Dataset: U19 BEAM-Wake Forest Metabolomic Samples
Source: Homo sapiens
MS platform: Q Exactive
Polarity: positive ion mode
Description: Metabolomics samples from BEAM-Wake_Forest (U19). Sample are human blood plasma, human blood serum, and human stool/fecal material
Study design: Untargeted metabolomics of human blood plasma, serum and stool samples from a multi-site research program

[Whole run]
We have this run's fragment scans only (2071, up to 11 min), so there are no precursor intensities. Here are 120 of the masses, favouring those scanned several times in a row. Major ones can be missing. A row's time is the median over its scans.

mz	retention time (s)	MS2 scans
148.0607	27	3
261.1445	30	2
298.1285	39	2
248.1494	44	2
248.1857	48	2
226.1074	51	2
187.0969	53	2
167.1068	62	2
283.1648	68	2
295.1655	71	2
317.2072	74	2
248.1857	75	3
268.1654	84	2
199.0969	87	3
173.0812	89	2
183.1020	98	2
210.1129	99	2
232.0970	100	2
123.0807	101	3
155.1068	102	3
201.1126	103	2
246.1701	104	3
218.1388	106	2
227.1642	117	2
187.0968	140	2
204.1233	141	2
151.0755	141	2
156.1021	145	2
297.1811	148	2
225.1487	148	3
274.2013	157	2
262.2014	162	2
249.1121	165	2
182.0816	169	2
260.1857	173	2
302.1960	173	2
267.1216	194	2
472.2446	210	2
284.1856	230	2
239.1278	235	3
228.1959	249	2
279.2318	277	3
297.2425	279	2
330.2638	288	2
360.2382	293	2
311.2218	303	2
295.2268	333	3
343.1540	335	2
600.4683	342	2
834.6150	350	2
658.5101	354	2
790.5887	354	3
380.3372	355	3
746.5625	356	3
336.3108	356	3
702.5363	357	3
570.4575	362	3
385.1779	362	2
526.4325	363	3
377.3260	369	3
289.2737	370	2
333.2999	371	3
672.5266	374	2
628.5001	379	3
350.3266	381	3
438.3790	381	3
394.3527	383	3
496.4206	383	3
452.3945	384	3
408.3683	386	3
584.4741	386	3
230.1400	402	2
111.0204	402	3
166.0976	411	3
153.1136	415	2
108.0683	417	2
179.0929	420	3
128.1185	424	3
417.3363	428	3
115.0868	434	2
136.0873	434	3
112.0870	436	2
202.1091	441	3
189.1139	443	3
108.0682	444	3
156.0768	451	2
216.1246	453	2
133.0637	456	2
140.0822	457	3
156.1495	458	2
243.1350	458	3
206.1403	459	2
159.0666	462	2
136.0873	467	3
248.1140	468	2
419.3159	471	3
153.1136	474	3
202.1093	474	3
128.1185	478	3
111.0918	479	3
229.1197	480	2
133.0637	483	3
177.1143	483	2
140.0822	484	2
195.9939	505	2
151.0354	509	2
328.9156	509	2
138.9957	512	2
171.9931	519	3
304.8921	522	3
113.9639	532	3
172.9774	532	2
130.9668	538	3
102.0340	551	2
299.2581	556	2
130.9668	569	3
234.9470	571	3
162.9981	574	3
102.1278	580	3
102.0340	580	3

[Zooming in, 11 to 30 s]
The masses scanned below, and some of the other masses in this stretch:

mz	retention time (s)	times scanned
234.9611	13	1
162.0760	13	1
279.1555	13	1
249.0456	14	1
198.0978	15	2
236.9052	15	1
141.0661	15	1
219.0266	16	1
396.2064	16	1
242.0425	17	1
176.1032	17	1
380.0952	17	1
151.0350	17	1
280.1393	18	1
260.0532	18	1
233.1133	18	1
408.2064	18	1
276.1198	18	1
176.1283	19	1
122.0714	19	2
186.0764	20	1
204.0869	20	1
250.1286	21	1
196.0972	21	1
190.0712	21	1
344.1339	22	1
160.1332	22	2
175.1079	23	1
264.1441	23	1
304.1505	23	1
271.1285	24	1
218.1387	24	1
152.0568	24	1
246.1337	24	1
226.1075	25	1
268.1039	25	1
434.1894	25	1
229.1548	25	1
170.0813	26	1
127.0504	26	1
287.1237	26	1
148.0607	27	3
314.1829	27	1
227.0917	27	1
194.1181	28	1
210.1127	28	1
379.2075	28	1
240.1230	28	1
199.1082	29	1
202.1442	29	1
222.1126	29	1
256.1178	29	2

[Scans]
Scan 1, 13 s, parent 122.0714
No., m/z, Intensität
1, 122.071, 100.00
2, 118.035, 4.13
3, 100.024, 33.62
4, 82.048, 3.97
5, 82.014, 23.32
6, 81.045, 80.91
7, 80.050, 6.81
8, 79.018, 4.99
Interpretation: Ion formula C6H8N3+; adduct and structure open.
Peak assignments:
  80.050 = C5H6N+ loss of CH2N2
  81.045 = C4H5N2+ loss of C2H3N
  122.071 = C6H8N3+ (precursor)

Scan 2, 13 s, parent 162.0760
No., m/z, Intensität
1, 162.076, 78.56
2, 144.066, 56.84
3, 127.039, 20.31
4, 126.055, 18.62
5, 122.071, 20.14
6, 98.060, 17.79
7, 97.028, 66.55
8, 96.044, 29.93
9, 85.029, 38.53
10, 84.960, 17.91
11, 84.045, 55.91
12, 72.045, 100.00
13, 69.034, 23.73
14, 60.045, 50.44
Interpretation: Ion formula C6H12NO4+; adduct and structure open.
Peak assignments:
  60.045 = C2H6NO+
  69.034 = C4H5O+ loss of C2H7NO3
  72.045 = C3H6NO+ loss of C3H6O3
  84.045 = C4H6NO+ loss of C2H6O3
  85.029 = C4H5O2+ loss of C2H7NO2
  96.044 = C5H6NO+
  97.028 = C5H5O2+
  98.060 = C5H8NO+ loss of CH2O2 + H2O
  126.055 = C6H8NO2+ loss of 2 H2O
  127.039 = C6H7O3+ loss of H2O + NH3
  144.066 = C6H10NO3+ loss of H2O
  162.076 = C6H12NO4+ (precursor)

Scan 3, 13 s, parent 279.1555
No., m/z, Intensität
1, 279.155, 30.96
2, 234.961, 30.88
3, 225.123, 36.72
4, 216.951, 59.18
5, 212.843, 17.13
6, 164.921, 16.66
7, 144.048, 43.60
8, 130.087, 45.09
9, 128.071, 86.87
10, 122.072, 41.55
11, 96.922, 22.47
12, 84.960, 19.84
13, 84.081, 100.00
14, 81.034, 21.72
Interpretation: Ion C11H23N2O6+, likely [M+H]+ of C11H22N2O6; structure open. Class: Carboxylic acids and derivatives.
Peak assignments:
  81.034 = C5H5O+
  84.081 = C5H10N+
  128.071 = C6H10NO2+
  130.087 = C6H12NO2+
  225.123 = C11H17N2O3+ loss of 3 H2O
  279.155 = C11H23N2O6+ (precursor)
Ranked candidates for C11H22N2O6 [M+H]+:
  NC(CCCCNCC(=O)C(O)C(O)CO)C(=O)O 44%
  NC(CCCCNCC1(O)OCC(O)C1O)C(=O)O 7%
  something else 49%

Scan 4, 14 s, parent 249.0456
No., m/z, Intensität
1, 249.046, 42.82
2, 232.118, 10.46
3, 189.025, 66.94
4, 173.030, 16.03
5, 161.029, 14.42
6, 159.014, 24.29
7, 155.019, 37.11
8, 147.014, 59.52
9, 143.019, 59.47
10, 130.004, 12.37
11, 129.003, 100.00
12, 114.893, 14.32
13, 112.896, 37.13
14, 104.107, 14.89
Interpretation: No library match. No confident formula. Losses from the precursor: C2H4O2 to 189.025.

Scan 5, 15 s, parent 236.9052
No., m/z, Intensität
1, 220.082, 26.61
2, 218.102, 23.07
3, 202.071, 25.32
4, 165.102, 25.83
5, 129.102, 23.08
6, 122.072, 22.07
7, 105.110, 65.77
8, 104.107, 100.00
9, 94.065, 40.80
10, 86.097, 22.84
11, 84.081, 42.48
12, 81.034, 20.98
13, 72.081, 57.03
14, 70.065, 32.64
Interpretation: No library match. No confident formula.

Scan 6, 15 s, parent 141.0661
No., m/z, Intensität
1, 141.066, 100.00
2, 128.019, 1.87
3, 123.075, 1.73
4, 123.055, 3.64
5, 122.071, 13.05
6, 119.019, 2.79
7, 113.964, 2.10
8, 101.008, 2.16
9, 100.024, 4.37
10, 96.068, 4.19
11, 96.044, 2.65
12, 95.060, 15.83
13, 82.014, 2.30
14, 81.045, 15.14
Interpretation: Ion C6H9N2O2+, likely [M+H]+ of C6H8N2O2; structure open.
Peak assignments:
  81.045 = C4H5N2+ loss of C2H4O2
  95.060 = C5H7N2+ loss of CH2O2
  96.044 = C5H6NO+ loss of CH3NO
  123.055 = C6H7N2O+ loss of H2O
  141.066 = C6H9N2O2+ (precursor)
Ranked candidates for C6H8N2O2 [M+H]+:
  imidazole propionate, O=C(O)CCc1c[nH]cn1 7%
  Methylimidazoleacetic acid, Cn1cnc(CC(=O)O)c1 3%
  something else 90%

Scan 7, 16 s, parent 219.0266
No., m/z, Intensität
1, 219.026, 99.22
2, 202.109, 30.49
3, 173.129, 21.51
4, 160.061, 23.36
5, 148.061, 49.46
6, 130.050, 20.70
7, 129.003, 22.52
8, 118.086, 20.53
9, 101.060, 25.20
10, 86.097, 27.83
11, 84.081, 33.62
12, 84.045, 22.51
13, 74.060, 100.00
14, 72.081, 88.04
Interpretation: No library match. No confident formula. Fragments with one fitting formula: 130.050 C5H8NO3+, 84.045 C4H6NO+, 74.060 C3H8NO+.

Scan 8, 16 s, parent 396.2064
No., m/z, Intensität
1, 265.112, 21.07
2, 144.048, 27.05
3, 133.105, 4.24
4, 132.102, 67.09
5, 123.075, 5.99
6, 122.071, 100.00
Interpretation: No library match. Candidate ion formulas, none certain: C18H30N5O3S+ 0.26. Fragments with one fitting formula: 132.102 C6H14NO2+, 122.071 C6H8N3+.

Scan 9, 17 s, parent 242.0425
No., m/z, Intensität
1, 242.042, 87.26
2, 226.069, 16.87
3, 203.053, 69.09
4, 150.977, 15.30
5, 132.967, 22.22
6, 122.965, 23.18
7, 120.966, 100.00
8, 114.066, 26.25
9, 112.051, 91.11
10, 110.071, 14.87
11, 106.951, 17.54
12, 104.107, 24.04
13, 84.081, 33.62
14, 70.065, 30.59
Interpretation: Tentative composition C8H13KNO5+. This ion alone may not settle the call.

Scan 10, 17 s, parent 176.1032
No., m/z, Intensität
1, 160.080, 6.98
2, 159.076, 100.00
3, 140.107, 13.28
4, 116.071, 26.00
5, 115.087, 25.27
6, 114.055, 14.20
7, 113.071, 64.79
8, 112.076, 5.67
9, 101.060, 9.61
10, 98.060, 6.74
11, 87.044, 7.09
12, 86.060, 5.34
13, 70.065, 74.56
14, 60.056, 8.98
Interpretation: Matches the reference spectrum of Citrulline. Formula C6H13N3O3, ion [M+H]+, structure NC(=O)NCCCC(N)C(=O)O. Compound class: Organic acids and derivatives / Carboxylic acids and derivatives.
Peak assignments:
  70.065 = C4H8N+
  86.060 = C4H8NO+ loss of C2H6N2O2
  113.071 = C5H9N2O+ loss of CH5NO2
  114.055 = C5H8NO2+ loss of CH6N2O
  115.087 = C5H11N2O+ loss of CH3NO2
  116.071 = C5H10NO2+ (*CCCC(N)C(=O)O)
  159.076 = C6H11N2O3+ loss of NH3

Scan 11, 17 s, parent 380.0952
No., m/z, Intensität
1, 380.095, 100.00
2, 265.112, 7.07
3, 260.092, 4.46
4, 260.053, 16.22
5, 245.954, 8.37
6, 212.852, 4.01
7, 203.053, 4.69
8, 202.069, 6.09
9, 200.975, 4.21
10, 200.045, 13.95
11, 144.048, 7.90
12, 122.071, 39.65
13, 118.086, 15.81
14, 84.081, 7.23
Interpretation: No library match. No confident formula. Fragments with one fitting formula: 122.071 C6H8N3+, 118.086 C5H12NO2+, 84.081 C5H10N+.

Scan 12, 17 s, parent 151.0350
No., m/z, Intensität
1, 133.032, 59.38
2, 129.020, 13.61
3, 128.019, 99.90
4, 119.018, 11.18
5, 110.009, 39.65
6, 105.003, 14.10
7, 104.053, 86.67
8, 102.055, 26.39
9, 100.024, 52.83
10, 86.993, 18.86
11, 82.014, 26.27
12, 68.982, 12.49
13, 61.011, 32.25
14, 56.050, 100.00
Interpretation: Reads as magnesium adduct ion (MgC5H7N2O2+). This scan alone may not settle the call.

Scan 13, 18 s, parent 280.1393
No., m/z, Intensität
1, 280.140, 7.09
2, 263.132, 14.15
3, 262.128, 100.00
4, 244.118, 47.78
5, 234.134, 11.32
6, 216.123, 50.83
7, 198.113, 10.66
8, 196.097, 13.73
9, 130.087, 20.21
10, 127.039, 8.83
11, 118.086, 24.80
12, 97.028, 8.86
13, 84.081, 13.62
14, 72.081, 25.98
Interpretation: Ion C11H22NO7+, likely [M+H]+ of C11H21NO7; structure open. Class: Carboxylic acids and derivatives.
Peak assignments:
  72.081 = C4H10N+
  84.081 = C5H10N+
  97.028 = C5H5O2+
  118.086 = C5H12NO2+
  127.039 = C6H7O3+
  130.087 = C6H12NO2+
  196.097 = C10H14NO3+
  198.113 = C10H16NO3+
  216.123 = C10H18NO4+ loss of CH2O2 + H2O
  234.134 = C10H20NO5+ loss of CH2O2
  244.118 = C11H18NO5+ loss of 2 H2O
  262.128 = C11H20NO6+ loss of H2O
  280.140 = C11H22NO7+ (precursor)
Ranked candidates for C11H21NO7 [M+H]+:
  N-(1-deoxy-fructopyranos-1-yl)-valine betaine, CC(C)C(NCC1(O)OCC(O)C(O)C1O)C(=O)O 16%
  N-(1-Deoxy-1-fructosyl)valine, CC(C)C(NCC1(O)OC(CO)C(O)C1O)C(=O)O 13%
  CC(C)C(NCC(=O)C(O)C(O)C(O)CO)C(=O)O 11%
  something else 60%

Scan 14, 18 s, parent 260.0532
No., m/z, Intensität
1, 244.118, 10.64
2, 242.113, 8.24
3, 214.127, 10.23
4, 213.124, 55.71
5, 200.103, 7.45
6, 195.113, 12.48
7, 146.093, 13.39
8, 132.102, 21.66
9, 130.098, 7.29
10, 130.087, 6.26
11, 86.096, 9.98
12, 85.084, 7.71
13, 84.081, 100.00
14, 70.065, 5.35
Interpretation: Tentative composition C6H15NO8P+. The call may need more than this one scan.
Peak assignments:
  70.065 = C4H8N+
  84.081 = C5H10N+
  86.096 = C5H12N+
  130.087 = C6H12NO2+
Ranked candidates for C6H14NO8P [M+H]+:
  glycero-3-phosphoserine, NC(COP(=O)(O)OCC(O)CO)C(=O)O 52%
  NC(COP(=O)(O)OC(CO)CO)C(=O)O 3%
  something else 45%

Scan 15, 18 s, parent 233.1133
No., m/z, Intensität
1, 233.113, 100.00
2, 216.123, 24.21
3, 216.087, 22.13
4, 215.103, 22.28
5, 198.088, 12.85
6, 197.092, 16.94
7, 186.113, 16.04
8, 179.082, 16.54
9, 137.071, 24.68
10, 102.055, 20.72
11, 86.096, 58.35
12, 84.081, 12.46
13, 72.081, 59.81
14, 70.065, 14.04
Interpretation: Ion C9H17N2O5+, likely [M+H]+ of C9H16N2O5; structure open.
Peak assignments:
  70.065 = C4H8N+
  72.081 = C4H10N+
  84.081 = C5H10N+
  86.096 = C5H12N+
  102.055 = C4H8NO2+
  137.071 = C7H9N2O+
  179.082 = C9H11N2O2+ loss of 3 H2O
  197.092 = C9H13N2O3+ loss of 2 H2O
  215.103 = C9H15N2O4+ loss of H2O
  216.087 = C9H14NO5+ loss of NH3
  233.113 = C9H17N2O5+ (precursor)

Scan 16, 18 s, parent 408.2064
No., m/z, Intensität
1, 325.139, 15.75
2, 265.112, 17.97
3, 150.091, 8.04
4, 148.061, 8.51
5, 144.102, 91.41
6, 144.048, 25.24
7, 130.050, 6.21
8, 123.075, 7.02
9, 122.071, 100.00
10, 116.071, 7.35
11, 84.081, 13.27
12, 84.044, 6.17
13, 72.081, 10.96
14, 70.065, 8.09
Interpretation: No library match. Candidate ion formulas, none certain: C19H30N5O3S+ 0.16. Fragments with one fitting formula: 150.091 C9H12NO+, 148.061 C5H10NO4+, 144.102 C7H14NO2+, 130.050 C5H8NO3+, 122.071 C6H8N3+, 116.071 C5H10NO2+, 84.081 C5H10N+, 84.044 C4H6NO+, 72.081 C4H10N+, 70.065 C4H8N+.

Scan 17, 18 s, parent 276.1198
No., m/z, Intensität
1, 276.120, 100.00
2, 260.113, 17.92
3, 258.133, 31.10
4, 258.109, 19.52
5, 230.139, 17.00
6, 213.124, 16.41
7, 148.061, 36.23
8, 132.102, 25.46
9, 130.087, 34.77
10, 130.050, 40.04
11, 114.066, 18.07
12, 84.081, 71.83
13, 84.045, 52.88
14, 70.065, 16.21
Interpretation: Tentative composition C10H18N3O6+. Class: Carboxylic acids and derivatives.
Peak assignments:
  70.065 = C4H8N+
  84.045 = C4H6NO+
  84.081 = C5H10N+
  114.066 = C4H8N3O+
  130.050 = C5H8NO3+
  130.087 = C6H12NO2+
  132.102 = C6H14NO2+
  148.061 = C5H10NO4+
  258.109 = C10H16N3O5+ loss of H2O
  276.120 = C10H18N3O6+ (precursor)

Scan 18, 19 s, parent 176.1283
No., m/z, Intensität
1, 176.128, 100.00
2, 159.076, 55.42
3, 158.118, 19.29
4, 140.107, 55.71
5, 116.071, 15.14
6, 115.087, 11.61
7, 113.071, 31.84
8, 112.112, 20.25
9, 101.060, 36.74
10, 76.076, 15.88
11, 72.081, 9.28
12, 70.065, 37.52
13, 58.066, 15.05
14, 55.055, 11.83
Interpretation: Ion C8H18NO3+, likely [M+H]+ of C8H17NO3; structure open.
Peak assignments:
  55.055 = C4H7+
  58.066 = C3H8N+
  70.065 = C4H8N+
  72.081 = C4H10N+
  76.076 = C3H10NO+
  101.060 = C5H9O2+ loss of C3H9NO
  112.112 = C7H14N+ loss of CH2O2 + H2O
  116.071 = C5H10NO2+ loss of C3H8O
  140.107 = C8H14NO+ loss of 2 H2O
  158.118 = C8H16NO2+ loss of H2O
  176.128 = C8H18NO3+ (precursor)
Ranked candidates for C8H17NO3 [M+H]+:
  5-(2-hydroxypropylamino)pentanoic acid, CC(O)CNCCCCC(=O)O 33%
  5-(1-hydroxypropan-2-ylamino)pentanoic acid, CC(CO)NCCCCC(=O)O 6%
  something else 61%

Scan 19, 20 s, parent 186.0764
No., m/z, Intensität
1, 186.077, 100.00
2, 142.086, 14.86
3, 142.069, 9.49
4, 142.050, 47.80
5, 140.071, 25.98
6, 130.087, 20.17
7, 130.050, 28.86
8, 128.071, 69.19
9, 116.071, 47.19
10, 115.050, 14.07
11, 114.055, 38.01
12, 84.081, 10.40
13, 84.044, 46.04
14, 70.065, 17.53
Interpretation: Tentative composition C8H12NO4+.
Peak assignments:
  70.065 = C4H8N+
  84.044 = C4H6NO+
  84.081 = C5H10N+
  114.055 = C5H8NO2+ loss of C3H4O2
  116.071 = C5H10NO2+ loss of C3H2O2
  128.071 = C6H10NO2+ loss of C2H2O2
  130.050 = C5H8NO3+ loss of C3H4O
  130.087 = C6H12NO2+ loss of C2O2
  140.071 = C7H10NO2+ loss of CH2O2
  142.050 = C6H8NO3+ loss of C2H4O
  142.086 = C7H12NO2+ loss of CO2
  186.077 = C8H12NO4+ (precursor)

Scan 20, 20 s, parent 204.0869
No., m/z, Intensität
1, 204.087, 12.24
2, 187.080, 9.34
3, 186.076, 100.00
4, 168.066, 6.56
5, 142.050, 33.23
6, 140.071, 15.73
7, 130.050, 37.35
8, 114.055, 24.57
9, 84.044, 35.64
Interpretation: Ion C8H14NO5+, likely [M+H]+ of C8H13NO5; structure open. Class: Carboxylic acids and derivatives.
Peak assignments:
  84.044 = C4H6NO+
  114.055 = C5H8NO2+ loss of C3H6O3
  130.050 = C5H8NO3+ loss of C3H6O2
  140.071 = C7H10NO2+ loss of CH2O2 + H2O
  142.050 = C6H8NO3+ loss of C2H6O2
  168.066 = C8H10NO3+ loss of 2 H2O
  186.076 = C8H12NO4+ loss of H2O
  204.087 = C8H14NO5+ (precursor)

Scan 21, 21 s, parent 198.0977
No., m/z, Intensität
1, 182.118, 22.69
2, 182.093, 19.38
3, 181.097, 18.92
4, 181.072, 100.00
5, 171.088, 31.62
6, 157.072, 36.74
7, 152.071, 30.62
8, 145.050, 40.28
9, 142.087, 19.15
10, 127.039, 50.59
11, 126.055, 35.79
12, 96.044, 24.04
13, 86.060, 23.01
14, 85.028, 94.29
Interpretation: Tentative composition C6H16NO6+.

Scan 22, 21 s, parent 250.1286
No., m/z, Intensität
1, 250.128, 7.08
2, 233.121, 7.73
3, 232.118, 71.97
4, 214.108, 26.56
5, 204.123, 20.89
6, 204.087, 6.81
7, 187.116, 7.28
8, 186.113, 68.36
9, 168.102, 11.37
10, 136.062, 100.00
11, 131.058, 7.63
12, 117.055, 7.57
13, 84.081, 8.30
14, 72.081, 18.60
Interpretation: Ion C10H20NO6+, likely [M+H]+ of C10H19NO6; structure open. Class: Carboxylic acids and derivatives.
Peak assignments:
  72.081 = C4H10N+
  84.081 = C5H10N+
  117.055 = C5H9O3+
  168.102 = C9H14NO2+
  186.113 = C9H16NO3+ loss of CH2O2 + H2O
  204.087 = C8H14NO5+ loss of C2H6O
  204.123 = C9H18NO4+ loss of CH2O2
  214.108 = C10H16NO4+ loss of 2 H2O
  232.118 = C10H18NO5+ loss of H2O
  250.128 = C10H20NO6+ (precursor)
Ranked candidates for C10H19NO6 [M+H]+:
  CC(C)C(NCC(=O)C(O)C(O)CO)C(=O)O 20%
  CC(C)C(NCC1(O)OCC(O)C1O)C(=O)O (in silico) 6%
  something else 74%

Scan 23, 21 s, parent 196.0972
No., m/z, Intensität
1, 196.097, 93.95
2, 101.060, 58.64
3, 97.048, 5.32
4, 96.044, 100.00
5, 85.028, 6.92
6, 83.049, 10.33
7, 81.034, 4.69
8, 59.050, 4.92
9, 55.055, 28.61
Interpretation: Ion formula C10H14NO3+; adduct and structure open.
Peak assignments:
  55.055 = C4H7+
  59.050 = C3H7O+
  81.034 = C5H5O+
  83.049 = C5H7O+
  85.028 = C4H5O2+
  96.044 = C5H6NO+
  101.060 = C5H9O2+ loss of C5H5NO
  196.097 = C10H14NO3+ (precursor)
Ranked candidates for C10H13NO3 [M+H]+:
  5-(4-oxo-1-pyridinyl)pentanoic acid, O=C(O)CCCCn1ccc(=O)cc1 14%
  O=C([O-])CCCC[n+]1cccc(O)c1 (in silico) 3%
  something else 83%

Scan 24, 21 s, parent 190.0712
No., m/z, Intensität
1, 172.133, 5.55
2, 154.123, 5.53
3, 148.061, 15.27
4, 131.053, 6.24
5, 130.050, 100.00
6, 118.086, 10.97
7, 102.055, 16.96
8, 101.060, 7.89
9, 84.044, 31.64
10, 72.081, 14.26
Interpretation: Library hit: N-acetyl-dl-glutamic acid; C7H11NO5; [M+H]+; CC(=O)NC(CCC(=O)O)C(=O)O.
Peak assignments:
  72.081 = C4H10N+
  84.044 = C4H6NO+
  101.060 = C5H9O2+ loss of C2H3NO3
  102.055 = C4H8NO2+ loss of C3H4O3
  118.086 = C5H12NO2+ loss of C2O3
  130.050 = C5H8NO3+ (*CC(NC(C)=O)C(=O)O)
  148.061 = C5H10NO4+ loss of C2H2O

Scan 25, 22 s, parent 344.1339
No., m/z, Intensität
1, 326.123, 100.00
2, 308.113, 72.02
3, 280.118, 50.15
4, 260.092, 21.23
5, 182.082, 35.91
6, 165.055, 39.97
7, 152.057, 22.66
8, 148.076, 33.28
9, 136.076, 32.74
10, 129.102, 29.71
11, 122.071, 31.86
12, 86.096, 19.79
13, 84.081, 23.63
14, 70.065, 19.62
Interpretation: Ion C15H22NO8+, likely [M+H]+ of C15H21NO8; structure open. Class: Carboxylic acids and derivatives.
Peak assignments:
  70.065 = C4H8N+
  84.081 = C5H10N+
  86.096 = C5H12N+
  136.076 = C8H10NO+
  148.076 = C9H10NO+
  165.055 = C9H9O3+
  182.082 = C9H12NO3+
  260.092 = C14H14NO4+
  280.118 = C14H18NO5+ loss of CH2O2 + H2O
  308.113 = C15H18NO6+ loss of 2 H2O
  326.123 = C15H20NO7+ loss of H2O
Ranked candidates for C15H21NO8 [M+H]+:
  N-(1-deoxy-fructopyranos-1-yl)-tyrosine betaine, O=C(O)C(Cc1ccc(O)cc1)NCC1(O)OCC(O)C(O)C1O 18%
  N-Fructosyl tyrosine, O=C(O)C(Cc1ccc(O)cc1)NCC1(O)OC(CO)C(O)C1O 17%
  O=C(O)C(Cc1ccc(O)cc1)NCC(=O)C(O)C(O)C(O)CO 3%
  something else 62%

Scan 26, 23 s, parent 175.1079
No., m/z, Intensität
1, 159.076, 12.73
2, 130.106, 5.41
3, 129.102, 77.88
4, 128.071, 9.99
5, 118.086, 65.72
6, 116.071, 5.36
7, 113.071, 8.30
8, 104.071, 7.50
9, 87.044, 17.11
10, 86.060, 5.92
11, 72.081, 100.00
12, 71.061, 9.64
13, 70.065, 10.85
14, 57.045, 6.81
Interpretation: Level 3: C7H14N2O3 | [M+H]+ | Gly-Val or isomer | C(NC(=O)CN)(C(=O)O)C(C)C.
Peak assignments:
  70.065 = C4H8N+
  72.081 = C4H10N+
  87.044 = C4H7O2+ loss of C3H8N2O
  104.071 = C4H10NO2+ loss of C3H5NO
  113.071 = C5H9N2O+ loss of C2H6O2
  116.071 = C5H10NO2+ loss of C2H5NO
  118.086 = C5H12NO2+ loss of C2H3NO
  128.071 = C6H10NO2+ loss of CH5NO
  129.102 = C6H13N2O+ loss of CH2O2
  159.076 = C6H11N2O3+ loss of CH4

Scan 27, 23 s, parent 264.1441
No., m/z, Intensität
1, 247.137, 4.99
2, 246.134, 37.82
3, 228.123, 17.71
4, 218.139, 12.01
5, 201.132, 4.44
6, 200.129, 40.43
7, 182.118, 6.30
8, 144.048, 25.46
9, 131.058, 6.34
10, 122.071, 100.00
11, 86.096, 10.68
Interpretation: Tentative composition C11H22NO6+.

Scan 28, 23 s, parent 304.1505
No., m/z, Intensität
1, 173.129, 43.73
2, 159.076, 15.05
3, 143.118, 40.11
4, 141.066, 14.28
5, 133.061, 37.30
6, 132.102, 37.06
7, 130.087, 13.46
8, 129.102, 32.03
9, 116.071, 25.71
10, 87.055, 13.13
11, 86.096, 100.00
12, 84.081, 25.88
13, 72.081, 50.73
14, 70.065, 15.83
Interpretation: Ion C12H22N3O6+, likely [M+H]+ of C12H21N3O6; structure open.
Peak assignments:
  70.065 = C4H8N+
  72.081 = C4H10N+
  84.081 = C5H10N+
  86.096 = C5H12N+
  87.055 = C3H7N2O+
  116.071 = C5H10NO2+
  129.102 = C6H13N2O+
  130.087 = C6H12NO2+
  132.102 = C6H14NO2+
  133.061 = C4H9N2O3+
  141.066 = C6H9N2O2+
  143.118 = C7H15N2O+
  159.076 = C6H11N2O3+
  173.129 = C8H17N2O2+

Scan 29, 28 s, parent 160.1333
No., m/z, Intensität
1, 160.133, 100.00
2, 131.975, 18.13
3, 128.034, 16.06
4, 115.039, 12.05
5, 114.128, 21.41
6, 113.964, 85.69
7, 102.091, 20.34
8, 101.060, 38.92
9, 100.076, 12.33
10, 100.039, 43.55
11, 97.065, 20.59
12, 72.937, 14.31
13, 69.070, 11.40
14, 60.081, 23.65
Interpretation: Tentative composition C8H18NO2+.

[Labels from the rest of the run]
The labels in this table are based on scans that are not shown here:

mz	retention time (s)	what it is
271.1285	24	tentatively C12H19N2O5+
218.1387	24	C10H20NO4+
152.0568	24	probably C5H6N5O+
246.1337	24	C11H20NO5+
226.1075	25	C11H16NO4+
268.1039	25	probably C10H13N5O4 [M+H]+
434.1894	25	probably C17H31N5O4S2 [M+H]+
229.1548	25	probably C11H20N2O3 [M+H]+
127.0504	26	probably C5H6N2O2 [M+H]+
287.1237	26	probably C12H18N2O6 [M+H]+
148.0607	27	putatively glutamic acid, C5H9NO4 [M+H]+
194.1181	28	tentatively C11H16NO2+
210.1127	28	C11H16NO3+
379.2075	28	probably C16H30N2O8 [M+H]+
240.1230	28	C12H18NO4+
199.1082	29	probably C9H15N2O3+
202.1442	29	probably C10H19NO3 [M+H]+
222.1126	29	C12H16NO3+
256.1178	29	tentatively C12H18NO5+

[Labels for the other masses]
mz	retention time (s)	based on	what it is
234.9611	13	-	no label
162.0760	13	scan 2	C6H12NO4+
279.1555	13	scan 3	probably C11H22N2O6 [M+H]+
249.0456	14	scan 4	no label
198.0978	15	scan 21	tentatively C6H16NO6+
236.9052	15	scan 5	no label
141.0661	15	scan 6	probably C6H8N2O2 [M+H]+
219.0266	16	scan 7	no label
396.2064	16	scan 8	no label
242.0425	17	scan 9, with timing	probably [M+K]+ of the molecule that gives 204.0869 (C8H13NO5)
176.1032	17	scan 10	putatively Citrulline, C6H13N3O3 [M+H]+
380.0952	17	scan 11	no label
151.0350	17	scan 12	probably a magnesium adduct ion
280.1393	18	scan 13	probably C11H21NO7 [M+H]+
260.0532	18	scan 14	tentatively C6H15NO8P+
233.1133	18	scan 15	probably C9H16N2O5 [M+H]+
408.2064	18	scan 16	no label
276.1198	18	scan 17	tentatively C10H18N3O6+
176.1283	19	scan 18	probably C8H17NO3 [M+H]+
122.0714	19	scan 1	C6H8N3+
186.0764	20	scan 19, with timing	probably [M+H-H2O]+ of the molecule that gives 204.0869 (C8H13NO5)
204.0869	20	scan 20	probably C8H13NO5 [M+H]+
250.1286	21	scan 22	probably C10H19NO6 [M+H]+
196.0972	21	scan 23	C10H14NO3+
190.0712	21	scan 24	putatively N-acetyl-dl-glutamic acid, C7H11NO5 [M+H]+
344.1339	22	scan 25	probably C15H21NO8 [M+H]+
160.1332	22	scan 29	tentatively C8H18NO2+
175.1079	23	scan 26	tentatively Gly-Val or an isomer, C7H14N2O3 [M+H]+
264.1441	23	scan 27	tentatively C11H22NO6+
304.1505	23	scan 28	probably C12H21N3O6 [M+H]+
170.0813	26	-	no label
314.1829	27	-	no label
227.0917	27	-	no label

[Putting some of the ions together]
- At 20 s, 3 masses probably come from one molecule, C8H13NO5: 204.0869 [M+H]+, 242.0425 [M+K]+ and 186.0764 [M+H-H2O]+.